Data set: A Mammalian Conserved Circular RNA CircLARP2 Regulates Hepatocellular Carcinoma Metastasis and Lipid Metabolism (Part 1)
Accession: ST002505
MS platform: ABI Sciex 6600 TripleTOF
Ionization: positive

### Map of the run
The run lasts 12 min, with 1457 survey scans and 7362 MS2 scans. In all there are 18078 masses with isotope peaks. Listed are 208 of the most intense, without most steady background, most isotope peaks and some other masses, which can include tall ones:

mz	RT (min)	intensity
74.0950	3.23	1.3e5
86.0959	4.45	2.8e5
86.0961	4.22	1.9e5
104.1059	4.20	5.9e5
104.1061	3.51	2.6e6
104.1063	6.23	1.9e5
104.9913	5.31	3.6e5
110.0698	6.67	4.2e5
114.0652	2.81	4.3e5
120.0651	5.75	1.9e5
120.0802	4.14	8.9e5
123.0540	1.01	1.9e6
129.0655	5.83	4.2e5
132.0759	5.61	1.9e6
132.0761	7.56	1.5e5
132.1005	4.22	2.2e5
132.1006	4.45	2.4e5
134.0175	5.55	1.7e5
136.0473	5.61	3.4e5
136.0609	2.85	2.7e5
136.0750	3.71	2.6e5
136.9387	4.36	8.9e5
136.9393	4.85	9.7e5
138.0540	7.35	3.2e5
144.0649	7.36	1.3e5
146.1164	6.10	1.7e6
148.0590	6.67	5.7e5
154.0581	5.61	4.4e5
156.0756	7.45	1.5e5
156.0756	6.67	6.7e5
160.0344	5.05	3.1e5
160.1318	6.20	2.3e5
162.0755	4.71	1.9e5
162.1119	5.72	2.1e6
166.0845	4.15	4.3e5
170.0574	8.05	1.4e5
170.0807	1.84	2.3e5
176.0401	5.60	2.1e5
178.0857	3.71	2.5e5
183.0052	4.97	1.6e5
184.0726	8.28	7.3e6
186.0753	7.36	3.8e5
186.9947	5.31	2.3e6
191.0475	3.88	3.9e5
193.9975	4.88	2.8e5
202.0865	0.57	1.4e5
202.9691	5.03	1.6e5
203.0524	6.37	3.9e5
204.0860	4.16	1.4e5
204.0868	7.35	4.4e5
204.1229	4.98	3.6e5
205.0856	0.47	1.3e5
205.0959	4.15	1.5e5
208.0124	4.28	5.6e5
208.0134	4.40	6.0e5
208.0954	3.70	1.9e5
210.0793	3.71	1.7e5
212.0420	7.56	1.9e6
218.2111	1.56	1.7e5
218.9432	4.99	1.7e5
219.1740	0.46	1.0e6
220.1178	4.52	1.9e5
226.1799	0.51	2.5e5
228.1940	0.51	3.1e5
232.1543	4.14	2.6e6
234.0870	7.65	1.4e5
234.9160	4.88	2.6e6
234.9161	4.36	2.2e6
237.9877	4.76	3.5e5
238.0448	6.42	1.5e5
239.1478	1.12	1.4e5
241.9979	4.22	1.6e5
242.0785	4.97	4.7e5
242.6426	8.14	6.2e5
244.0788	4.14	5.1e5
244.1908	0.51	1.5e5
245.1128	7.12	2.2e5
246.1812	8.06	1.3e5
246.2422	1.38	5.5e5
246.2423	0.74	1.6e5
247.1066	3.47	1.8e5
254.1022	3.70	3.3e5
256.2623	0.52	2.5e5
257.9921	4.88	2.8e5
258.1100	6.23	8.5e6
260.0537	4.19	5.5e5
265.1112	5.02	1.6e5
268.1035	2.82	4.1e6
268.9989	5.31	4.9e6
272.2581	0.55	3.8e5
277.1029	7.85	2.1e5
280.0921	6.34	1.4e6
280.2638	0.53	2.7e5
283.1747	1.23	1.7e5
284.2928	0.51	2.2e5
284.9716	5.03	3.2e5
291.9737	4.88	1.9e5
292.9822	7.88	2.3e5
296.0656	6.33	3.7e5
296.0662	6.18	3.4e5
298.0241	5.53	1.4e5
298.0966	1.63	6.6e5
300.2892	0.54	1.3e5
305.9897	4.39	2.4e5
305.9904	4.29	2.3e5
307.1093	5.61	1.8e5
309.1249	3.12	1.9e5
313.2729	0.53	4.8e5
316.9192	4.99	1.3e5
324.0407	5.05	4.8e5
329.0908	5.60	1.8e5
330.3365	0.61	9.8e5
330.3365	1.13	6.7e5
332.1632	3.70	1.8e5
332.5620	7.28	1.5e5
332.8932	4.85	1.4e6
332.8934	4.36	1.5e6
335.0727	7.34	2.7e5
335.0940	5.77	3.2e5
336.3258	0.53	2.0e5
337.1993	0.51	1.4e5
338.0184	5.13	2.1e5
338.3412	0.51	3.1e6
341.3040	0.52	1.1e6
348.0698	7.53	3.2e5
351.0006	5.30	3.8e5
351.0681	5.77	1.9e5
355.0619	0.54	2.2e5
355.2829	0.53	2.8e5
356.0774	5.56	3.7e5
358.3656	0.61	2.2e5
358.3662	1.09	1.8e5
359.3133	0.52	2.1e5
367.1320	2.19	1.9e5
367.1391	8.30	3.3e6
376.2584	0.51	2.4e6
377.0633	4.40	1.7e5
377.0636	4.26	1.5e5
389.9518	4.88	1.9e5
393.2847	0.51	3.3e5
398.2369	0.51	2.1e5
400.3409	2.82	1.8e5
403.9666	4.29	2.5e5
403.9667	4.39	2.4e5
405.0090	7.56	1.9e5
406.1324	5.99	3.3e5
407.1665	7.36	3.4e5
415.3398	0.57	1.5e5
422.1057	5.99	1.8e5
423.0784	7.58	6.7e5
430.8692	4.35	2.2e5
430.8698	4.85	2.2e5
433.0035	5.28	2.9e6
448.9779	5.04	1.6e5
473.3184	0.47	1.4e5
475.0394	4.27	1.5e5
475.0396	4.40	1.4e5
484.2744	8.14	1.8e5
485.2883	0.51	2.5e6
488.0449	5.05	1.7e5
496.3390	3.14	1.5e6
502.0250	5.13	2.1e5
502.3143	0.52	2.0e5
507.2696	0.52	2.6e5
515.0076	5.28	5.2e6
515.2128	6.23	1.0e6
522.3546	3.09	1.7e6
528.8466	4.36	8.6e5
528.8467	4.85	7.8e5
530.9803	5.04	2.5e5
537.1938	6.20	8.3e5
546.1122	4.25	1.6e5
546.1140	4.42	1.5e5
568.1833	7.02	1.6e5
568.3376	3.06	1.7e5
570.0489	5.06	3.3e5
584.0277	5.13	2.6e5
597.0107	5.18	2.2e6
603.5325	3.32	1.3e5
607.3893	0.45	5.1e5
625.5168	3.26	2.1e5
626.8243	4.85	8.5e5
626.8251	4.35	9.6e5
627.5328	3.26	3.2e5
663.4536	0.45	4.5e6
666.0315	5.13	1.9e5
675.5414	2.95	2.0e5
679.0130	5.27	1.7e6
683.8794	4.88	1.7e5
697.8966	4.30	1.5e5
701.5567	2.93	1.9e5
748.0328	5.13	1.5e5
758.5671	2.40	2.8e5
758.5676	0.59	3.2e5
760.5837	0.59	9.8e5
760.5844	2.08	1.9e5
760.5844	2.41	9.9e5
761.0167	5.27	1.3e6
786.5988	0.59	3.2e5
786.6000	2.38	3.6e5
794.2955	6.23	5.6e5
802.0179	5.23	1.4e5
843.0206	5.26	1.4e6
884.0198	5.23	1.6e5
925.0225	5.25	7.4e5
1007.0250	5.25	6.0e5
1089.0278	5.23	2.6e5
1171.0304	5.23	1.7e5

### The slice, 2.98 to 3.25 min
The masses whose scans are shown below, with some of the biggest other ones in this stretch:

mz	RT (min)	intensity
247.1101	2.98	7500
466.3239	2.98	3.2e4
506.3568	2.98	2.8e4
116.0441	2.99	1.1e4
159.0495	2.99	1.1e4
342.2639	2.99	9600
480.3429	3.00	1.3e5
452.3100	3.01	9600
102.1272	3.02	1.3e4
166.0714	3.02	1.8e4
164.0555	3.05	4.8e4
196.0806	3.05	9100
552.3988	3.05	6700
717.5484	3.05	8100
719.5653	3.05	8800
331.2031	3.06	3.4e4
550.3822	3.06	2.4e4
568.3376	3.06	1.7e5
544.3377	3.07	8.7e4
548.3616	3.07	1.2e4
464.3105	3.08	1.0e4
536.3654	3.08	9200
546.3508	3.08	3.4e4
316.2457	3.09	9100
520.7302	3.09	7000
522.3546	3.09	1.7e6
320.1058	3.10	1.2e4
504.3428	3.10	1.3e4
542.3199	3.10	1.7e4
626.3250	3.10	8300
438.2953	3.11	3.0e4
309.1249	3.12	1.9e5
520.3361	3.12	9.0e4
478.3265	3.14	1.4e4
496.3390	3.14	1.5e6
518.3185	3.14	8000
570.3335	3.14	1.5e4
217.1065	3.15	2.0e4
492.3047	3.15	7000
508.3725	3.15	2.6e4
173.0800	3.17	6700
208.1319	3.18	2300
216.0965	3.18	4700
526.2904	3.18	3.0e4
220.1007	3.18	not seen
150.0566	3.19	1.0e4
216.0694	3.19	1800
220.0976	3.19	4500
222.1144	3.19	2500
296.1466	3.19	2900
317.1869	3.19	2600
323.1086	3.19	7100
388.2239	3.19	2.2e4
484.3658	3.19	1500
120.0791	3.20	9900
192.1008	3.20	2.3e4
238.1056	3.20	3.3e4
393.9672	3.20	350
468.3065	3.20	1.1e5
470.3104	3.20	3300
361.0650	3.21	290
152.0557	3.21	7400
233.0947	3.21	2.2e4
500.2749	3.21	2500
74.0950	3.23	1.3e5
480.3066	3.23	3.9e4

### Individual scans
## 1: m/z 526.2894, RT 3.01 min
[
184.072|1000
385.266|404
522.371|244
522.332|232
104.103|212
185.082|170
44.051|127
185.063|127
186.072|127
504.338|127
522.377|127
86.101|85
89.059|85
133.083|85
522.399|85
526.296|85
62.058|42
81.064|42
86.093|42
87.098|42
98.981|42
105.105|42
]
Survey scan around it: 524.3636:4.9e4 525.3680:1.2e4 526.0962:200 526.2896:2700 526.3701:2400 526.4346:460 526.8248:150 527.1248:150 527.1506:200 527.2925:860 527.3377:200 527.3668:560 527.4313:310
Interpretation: Ion formula probably C27H45NO7P+. This scan alone may not settle the call. The spectrum may be mixed.
Peak formulas, by exact mass:
  62.058 = C2H8NO+
  184.072 = C5H15NO4P+
  185.082 = C9H13O4+
  526.296 = C27H45NO7P+ precursor

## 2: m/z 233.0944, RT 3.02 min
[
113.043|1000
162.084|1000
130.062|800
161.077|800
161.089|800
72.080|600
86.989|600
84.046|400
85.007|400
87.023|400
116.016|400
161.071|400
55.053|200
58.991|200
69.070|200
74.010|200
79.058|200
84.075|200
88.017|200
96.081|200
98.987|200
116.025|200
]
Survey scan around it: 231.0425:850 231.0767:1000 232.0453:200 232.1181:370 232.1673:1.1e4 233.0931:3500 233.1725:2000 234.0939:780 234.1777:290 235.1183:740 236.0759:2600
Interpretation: C9H17N2O3S+; most likely C9H16N2O3S as [M+H]+. No structure assigned. This scan alone may not settle the call.
Possible structures for C9H16N2O3S [M+H]+ (probability):
  9% CCCC1NC(C(=O)NCC(=O)O)CS1 (in silico)
  3% CC(C)C1NC(C(=O)NCC(=O)O)CS1 (in silico)
  88% not listed
Peak formulas, by exact mass:
  55.053 = C4H7+ (loss of C5H10N2O3S)
  69.070 = C5H9+ (loss of C4H8N2O3S)
  72.080 = C4H10N+ (loss of C5H7NO3S)
  84.046 = C4H6NO+ (loss of C5H11NO2S)
  86.989 = C3H3OS+ (loss of C6H14N2O2)
  96.081 = C6H10N+ (loss of C3H7NO3S)
  113.043 = C6H9S+ (loss of C3H8N2O3)
  116.016 = C4H6NOS+ (loss of C5H11NO2)
  161.071 = C9H9N2O+

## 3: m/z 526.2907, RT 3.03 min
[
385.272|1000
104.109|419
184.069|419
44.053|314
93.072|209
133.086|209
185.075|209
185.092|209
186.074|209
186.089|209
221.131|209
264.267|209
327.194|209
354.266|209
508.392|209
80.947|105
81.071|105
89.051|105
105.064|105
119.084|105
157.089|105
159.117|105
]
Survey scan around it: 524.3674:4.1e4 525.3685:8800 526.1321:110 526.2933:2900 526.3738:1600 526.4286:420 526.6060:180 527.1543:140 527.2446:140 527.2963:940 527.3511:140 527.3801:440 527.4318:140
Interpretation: Ion formula probably C27H45NO7P+. The spectrum may be mixed.

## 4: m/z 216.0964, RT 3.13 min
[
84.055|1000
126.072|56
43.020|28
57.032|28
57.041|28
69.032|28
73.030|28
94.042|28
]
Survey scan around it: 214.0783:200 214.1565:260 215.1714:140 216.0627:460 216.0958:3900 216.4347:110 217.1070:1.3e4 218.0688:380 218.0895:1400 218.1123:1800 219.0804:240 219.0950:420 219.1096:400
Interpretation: C8H14N3O4+; most likely C8H13N3O4 as [M+H]+. No structure assigned.
Possible structures for C8H13N3O4 [M+H]+ (probability):
  10% 5-aminoimidazole ribonucleoside, Nc1cncn1C1OC(CO)C(O)C1O
  9% 2-(hydroxymethyl)-5-(1H-1,2,4-triazin-2-yl)oxolane-3,4-diol, OCC1OC(N2C=NC=CN2)C(O)C1O
  4% Nc1cn(C2OC(CO)C(O)C2O)cn1 (in silico)
  77% not listed
Peak formulas, by exact mass:
  84.055 = C3H6N3+ (loss of C5H8O4)

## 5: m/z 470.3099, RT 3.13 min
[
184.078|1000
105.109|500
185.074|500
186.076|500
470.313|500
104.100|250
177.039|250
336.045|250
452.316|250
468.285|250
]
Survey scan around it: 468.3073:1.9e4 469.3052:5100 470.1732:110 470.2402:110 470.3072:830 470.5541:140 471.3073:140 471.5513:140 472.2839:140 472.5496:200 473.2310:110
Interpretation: Ion formula probably C22H47NO7P+. The selected precursor is its M+2 isotope peak.

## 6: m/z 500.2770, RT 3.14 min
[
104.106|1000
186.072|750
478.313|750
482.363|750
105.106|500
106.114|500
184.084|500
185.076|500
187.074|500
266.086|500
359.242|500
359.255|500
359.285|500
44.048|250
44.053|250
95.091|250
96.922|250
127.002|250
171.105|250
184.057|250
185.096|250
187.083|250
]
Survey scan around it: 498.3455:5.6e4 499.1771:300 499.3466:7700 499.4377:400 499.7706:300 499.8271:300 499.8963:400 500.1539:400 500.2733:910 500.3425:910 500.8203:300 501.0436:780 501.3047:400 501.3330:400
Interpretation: Ion formula probably C23H44NNaO7P+. This ion alone may not settle the call. The spectrum may be mixed.

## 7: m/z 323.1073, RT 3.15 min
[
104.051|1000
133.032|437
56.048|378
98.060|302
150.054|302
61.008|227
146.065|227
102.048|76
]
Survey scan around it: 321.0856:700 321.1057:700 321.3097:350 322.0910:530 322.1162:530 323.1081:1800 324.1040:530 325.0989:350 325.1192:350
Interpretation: [M+H]+ of C12H22N2O4S2; probably CSCCC(NC(=O)C(CCSC)NC(C)=O)C(=O)O or a near isomer.
Peak formulas, by exact mass:
  98.060 = C5H8NO+
  104.051 = C4H10NS+
  133.032 = C5H9O2S+ (loss of C7H14N2O2S)
  146.065 = C6H12NOS+ (loss of C6H11NO3S)
  150.054 = C8H8NO2+

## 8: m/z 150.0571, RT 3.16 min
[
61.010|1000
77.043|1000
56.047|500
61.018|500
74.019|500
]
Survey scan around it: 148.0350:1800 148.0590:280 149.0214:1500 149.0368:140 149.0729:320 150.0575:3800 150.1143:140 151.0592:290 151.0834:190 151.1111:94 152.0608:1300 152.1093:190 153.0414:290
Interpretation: Ion formula probably C5H12NO2S+.
Peak formulas, by exact mass:
  61.010 = C2H5S+ (loss of C3H7NO2)
  77.043 = C3H9S+ (loss of C2H3NO2)

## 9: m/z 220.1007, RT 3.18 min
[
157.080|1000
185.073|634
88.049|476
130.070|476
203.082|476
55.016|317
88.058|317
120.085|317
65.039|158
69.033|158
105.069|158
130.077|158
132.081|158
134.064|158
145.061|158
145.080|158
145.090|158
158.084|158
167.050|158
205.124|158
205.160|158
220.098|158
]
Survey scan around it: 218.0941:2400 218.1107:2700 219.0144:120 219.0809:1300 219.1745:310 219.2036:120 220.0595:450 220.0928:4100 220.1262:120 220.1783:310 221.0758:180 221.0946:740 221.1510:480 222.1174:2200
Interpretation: Mass differences fit C5H8O4 to 88.058. Low-mass fragments fit 55.016 C3H3O+.

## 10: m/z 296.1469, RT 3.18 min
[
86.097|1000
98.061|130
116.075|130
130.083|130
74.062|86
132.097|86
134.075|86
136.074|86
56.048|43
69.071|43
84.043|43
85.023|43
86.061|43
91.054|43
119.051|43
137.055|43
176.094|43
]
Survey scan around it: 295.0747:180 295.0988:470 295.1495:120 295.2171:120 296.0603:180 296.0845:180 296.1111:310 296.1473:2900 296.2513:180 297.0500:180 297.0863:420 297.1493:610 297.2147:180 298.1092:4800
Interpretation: Low-mass fragments fit 98.061 C5H8NO+, 86.097 C5H12N+. Commonly read as 86.097 (leucine or isoleucine immonium), though other structures fit.

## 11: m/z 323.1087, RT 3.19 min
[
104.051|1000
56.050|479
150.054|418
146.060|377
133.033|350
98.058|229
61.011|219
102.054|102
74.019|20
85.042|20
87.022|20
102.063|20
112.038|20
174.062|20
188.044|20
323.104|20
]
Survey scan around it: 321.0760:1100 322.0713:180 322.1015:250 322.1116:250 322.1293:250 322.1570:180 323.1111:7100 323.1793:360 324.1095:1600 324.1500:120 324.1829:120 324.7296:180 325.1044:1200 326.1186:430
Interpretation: [M+H]+ of C12H22N2O4S2; probably CSCCC(NC(=O)C(CCSC)NC(C)=O)C(=O)O or a near isomer.
Peak formulas, by exact mass:
  56.050 = C3H6N+
  61.011 = C2H5S+
  102.054 = C4H8NO2+
  104.051 = C4H10NS+
  133.033 = C5H9O2S+ (loss of C7H14N2O2S)
  146.060 = C9H8NO+
  150.054 = C8H8NO2+

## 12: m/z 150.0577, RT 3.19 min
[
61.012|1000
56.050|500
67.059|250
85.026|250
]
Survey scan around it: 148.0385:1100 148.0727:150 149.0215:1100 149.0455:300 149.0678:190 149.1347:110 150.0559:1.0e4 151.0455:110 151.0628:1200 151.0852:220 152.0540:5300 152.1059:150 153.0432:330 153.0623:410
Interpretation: The ion is C5H12NO2S+. Much of the strong signal is not assigned to this ion.

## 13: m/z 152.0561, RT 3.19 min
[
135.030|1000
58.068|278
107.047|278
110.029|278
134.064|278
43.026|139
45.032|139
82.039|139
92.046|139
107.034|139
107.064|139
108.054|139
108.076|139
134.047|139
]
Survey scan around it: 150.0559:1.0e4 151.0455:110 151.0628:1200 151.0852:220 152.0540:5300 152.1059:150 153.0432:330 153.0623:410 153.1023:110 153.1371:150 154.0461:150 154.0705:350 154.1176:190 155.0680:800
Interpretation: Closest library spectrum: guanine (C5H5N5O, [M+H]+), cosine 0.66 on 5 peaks; too weak to name it. Mass differences fit NH3 to 135.030, CH3NO to 107.034. Low-mass fragments fit 45.032 C2H5O+.

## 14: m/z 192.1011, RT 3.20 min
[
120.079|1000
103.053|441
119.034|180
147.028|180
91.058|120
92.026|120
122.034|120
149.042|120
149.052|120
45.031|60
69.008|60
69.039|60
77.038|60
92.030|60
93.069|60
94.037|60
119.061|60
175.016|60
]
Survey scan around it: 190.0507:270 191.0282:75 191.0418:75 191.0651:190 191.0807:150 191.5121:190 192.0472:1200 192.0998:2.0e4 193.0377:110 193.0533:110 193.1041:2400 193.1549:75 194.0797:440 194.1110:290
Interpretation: Ion formula probably C11H14NO2+. This scan alone may not settle the call. Much of the strong signal is not assigned to this ion.

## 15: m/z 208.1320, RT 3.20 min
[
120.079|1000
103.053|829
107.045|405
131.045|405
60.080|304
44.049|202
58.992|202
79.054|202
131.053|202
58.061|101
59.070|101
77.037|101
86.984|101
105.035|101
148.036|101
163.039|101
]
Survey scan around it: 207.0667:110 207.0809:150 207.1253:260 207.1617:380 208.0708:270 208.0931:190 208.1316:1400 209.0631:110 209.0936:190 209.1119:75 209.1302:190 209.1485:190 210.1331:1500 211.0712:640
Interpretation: Low-mass fragments fit 60.080 C3H10N+, 44.049 C2H6N+.

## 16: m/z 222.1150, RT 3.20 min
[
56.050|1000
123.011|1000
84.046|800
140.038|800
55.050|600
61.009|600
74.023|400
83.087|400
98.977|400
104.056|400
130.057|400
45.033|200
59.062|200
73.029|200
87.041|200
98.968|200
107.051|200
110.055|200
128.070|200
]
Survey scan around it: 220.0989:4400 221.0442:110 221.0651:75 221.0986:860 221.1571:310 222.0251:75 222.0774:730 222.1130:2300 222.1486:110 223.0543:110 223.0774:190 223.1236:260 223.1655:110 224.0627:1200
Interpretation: [M+H]+ of C9H19NO3S; best candidate, uncertain: CAPS, O=S(=O)(O)CCCNC1CCCCC1. This scan alone may not settle the call.
Possible structures for C9H19NO3S [M+H]+ (probability):
  56% CAPS, O=S(=O)(O)CCCNC1CCCCC1
  44% not listed
Peak formulas, by exact mass:
  45.033 = C2H5O+ (loss of C7H15NO2S)
  56.050 = C3H6N+ (loss of C6H14O3S)
  61.009 = C2H5S+ (loss of C7H15NO3)
  73.029 = C3H5O2+ (loss of C6H15NOS)
  74.023 = C2H4NO2+ (loss of C7H16OS)
  84.046 = C4H6NO+
  107.051 = C4H11OS+ (loss of C5H9NO2)
  123.011 = C3H7O3S+ (loss of C6H13N)
  128.070 = C6H10NO2+
  140.038 = C3H10NO3S+ (loss of C6H10)

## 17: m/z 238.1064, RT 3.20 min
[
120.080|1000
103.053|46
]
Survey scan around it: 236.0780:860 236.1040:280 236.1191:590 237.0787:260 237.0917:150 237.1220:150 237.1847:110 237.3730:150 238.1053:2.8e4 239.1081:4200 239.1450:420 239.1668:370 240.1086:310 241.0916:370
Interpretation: C12H16NO4+; most likely C12H15NO4 as [M+H]+. No structure assigned.
Peak formulas, by exact mass:
  103.053 = C8H7+ (loss of C4H9NO4)
  120.080 = C8H10N+ (loss of C4H6O4)

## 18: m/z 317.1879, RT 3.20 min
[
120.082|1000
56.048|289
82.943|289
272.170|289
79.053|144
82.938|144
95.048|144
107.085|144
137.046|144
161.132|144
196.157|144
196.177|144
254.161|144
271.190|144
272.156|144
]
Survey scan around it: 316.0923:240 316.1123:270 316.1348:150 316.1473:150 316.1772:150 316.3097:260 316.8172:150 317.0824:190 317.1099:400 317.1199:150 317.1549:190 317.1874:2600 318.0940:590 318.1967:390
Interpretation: Tentative formulas, best first: C15H29N2O3S+, score 0.13.

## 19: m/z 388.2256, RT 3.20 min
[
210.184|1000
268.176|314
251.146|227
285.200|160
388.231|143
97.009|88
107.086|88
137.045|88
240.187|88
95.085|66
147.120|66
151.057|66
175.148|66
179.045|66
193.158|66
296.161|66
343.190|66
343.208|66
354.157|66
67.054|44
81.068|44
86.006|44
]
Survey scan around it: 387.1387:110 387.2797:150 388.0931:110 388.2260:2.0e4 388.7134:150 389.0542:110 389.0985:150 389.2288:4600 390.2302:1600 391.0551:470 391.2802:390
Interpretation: Tentative formulas, best first: C18H34N3O4S+, score 0.22. Low-mass fragments fit 107.086 C8H11+.

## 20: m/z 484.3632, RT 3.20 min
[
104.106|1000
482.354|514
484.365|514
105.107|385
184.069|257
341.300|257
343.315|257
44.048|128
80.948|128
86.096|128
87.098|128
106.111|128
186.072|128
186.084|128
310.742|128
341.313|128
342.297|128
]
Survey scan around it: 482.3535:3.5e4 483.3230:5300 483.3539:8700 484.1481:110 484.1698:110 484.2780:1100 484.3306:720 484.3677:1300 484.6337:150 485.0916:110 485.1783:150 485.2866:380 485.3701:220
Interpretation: Low-mass fragments fit 104.106 C5H14NO+, 86.096 C5H12N+. Commonly read as 104.106 (choline), though other structures fit. The spectrum may be mixed.

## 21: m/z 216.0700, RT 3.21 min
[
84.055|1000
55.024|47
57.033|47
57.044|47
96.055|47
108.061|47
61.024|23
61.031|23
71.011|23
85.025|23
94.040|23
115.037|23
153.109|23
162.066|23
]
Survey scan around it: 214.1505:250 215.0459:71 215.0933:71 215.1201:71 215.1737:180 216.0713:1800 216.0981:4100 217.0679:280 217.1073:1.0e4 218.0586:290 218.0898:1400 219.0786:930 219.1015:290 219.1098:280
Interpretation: Ion formula probably C9H14NO3S+. This ion alone may not settle the call. Much of the strong signal is not assigned to this ion. The spectrum may be mixed.

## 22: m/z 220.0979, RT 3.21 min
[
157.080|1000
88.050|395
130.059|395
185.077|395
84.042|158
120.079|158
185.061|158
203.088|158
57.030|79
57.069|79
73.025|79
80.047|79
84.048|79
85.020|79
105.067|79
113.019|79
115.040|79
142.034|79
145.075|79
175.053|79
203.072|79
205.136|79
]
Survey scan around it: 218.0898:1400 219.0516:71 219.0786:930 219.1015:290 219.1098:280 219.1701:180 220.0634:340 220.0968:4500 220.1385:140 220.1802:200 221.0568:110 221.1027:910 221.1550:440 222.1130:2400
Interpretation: Ion formula probably C12H14NO3+. This ion alone may not settle the call. Much of the strong signal is not assigned to this ion.

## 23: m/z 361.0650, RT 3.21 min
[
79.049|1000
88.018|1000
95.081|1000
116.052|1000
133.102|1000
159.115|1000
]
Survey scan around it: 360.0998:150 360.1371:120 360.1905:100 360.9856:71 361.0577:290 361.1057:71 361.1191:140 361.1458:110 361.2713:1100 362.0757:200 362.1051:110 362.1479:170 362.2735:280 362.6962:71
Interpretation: [M+K]+ of C12H22N2O4S2; a weak lead is CSCCC(NC(=O)C(CCSC)NC(C)=O)C(=O)O or something close to it. Class: Carboxylic acids and derivatives. This ion alone may not settle the call.
Peak formulas, by exact mass:
  116.052 = C5H10NS+
  133.102 = C10H13+
  159.115 = C12H15+

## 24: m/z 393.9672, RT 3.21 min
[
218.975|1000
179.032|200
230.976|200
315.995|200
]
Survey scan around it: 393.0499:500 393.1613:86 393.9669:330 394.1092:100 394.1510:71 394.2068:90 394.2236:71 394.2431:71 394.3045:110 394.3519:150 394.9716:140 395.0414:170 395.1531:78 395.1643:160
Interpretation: Reads as inorganic or metal-containing ion. The spectrum may be mixed.

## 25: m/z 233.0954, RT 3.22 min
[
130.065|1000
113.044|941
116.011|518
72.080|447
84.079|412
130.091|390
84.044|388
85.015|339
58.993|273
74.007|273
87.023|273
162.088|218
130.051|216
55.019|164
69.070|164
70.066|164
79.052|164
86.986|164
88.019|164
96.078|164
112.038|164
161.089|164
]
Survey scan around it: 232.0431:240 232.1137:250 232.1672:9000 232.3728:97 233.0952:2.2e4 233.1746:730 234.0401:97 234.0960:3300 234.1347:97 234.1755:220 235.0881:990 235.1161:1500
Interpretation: C9H17N2O3S+; most likely C9H16N2O3S as [M+H]+. No structure assigned.
Possible structures for C9H16N2O3S [M+H]+ (probability):
  11% CCCC1NC(C(=O)NCC(=O)O)CS1 (in silico)
  4% CC(C)C1NC(C(=O)NCC(=O)O)CS1 (in silico)
  85% not listed
Peak formulas, by exact mass:
  55.019 = C3H3O+ (loss of C6H14N2O2S)
  69.070 = C5H9+ (loss of C4H8N2O3S)
  70.066 = C4H8N+ (loss of C5H9NO3S)
  72.080 = C4H10N+ (loss of C5H7NO3S)
  74.007 = C2H4NS+ (loss of C7H13NO3)
  84.044 = C4H6NO+ (loss of C5H11NO2S)
  84.079 = C5H10N+ (loss of C4H7NO3S)
  112.038 = C5H6NO2+ (loss of C4H11NOS)
  130.051 = C5H8NO3+ (loss of C4H9NS)
  130.065 = C9H8N+

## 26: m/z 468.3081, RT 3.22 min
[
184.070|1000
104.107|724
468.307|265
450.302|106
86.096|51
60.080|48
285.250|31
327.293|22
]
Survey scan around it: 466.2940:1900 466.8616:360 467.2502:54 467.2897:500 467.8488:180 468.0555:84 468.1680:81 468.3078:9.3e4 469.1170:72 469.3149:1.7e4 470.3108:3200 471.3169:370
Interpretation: C22H47NO7P, seen as [M]+: LPC 14:0. Branching and the place of the chain on the backbone are not determined.
Peak formulas, by exact mass:
  60.080 = C3H10N+
  86.096 = C5H12N+
  104.107 = C5H14NO+
  450.302 = C22H45NO6P+ (loss of H2O)
  468.307 = C22H47NO7P+ precursor

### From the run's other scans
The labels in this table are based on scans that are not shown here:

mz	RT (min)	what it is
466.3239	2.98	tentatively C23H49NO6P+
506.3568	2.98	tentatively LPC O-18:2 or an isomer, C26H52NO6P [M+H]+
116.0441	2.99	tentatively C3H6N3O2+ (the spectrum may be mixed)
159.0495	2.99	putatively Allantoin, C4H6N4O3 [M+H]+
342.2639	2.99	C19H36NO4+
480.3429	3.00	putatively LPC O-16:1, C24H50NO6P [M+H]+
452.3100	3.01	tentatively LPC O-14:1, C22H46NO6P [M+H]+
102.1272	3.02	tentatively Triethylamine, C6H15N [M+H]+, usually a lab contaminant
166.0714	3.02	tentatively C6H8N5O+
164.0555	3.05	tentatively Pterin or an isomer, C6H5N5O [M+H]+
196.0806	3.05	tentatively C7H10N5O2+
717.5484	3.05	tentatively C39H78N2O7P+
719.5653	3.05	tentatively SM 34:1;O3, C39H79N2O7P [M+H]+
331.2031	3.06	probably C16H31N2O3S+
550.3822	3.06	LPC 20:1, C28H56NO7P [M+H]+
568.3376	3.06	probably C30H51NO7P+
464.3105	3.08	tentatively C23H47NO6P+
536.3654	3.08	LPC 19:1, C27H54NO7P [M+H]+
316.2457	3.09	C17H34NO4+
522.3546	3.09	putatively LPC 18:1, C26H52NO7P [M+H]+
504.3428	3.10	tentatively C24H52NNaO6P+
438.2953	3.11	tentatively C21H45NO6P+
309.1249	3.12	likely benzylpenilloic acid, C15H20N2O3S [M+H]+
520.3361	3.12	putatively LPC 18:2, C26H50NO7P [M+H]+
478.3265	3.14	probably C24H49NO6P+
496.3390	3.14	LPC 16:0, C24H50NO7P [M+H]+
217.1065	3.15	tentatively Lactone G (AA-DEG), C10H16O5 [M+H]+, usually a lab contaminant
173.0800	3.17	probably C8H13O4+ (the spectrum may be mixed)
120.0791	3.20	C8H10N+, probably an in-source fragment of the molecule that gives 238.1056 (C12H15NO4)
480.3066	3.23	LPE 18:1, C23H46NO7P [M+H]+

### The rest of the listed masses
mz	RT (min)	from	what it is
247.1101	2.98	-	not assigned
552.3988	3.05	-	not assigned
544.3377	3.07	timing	probably [M+Na]+ of the molecule that gives 522.3546 (putatively LPC 18:1)
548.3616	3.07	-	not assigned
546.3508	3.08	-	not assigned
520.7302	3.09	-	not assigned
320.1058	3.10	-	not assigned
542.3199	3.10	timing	probably [M+Na]+ of the molecule that gives 520.3361 (putatively LPC 18:2)
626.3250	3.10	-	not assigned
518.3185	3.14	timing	probably [M+Na]+ of the molecule that gives 496.3390 (LPC 16:0)
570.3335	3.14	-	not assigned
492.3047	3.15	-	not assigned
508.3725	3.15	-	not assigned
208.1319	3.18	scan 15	not assigned
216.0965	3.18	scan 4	probably C8H13N3O4 [M+H]+
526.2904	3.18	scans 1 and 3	tentatively C27H45NO7P+ (the spectrum may be mixed)
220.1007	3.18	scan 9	not assigned
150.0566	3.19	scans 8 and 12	tentatively C5H12NO2S+
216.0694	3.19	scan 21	tentatively C9H14NO3S+ (the spectrum may be mixed)
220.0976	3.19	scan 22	tentatively C12H14NO3+ (the spectrum may be mixed)
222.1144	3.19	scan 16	tentatively CAPS, C9H19NO3S [M+H]+, usually a lab contaminant
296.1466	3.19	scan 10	not assigned
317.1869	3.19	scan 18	not assigned
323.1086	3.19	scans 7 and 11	likely CSCCC(NC(=O)C(CCSC)NC(C)=O)C(=O)O or an isomer, C12H22N2O4S2 [M+H]+
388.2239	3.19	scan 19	not assigned
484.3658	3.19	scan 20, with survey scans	probably an isotope peak of 482.3538
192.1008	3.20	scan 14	tentatively C11H14NO2+ (the spectrum may be mixed)
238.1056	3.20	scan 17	probably C12H15NO4 [M+H]+
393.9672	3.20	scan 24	probably an inorganic or metal-containing ion
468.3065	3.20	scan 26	putatively LPC 14:0, C22H47NO7P [M]+
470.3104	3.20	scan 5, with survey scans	probably an isotope peak of 468.3065
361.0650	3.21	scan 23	tentatively CSCCC(NC(=O)C(CCSC)NC(C)=O)C(=O)O or an isomer, C12H22N2O4S2 [M+K]+
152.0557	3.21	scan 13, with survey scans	probably an isotope peak of 150.0566
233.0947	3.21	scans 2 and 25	probably C9H16N2O3S [M+H]+
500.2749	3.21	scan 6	tentatively C23H44NNaO7P+ (the spectrum may be mixed)
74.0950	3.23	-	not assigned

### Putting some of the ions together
- At 3.09 min, 2 masses probably come from one molecule, putatively LPC 18:1 (C26H52NO7P): 522.3546 [M+H]+ and 544.3377 [M+Na]+.
- At 3.12 min, 2 masses probably come from one molecule, putatively LPC 18:2 (C26H50NO7P): 520.3361 [M+H]+ and 542.3199 [M+Na]+.
- At 3.14 min, 2 masses probably come from one molecule, LPC 16:0 (C24H50NO7P): 496.3390 [M+H]+ and 518.3185 [M+Na]+.
- At 3.20 min, 2 masses probably come from one molecule, C12H15NO4: 238.1056 [M+H]+ and 120.0791 fragment.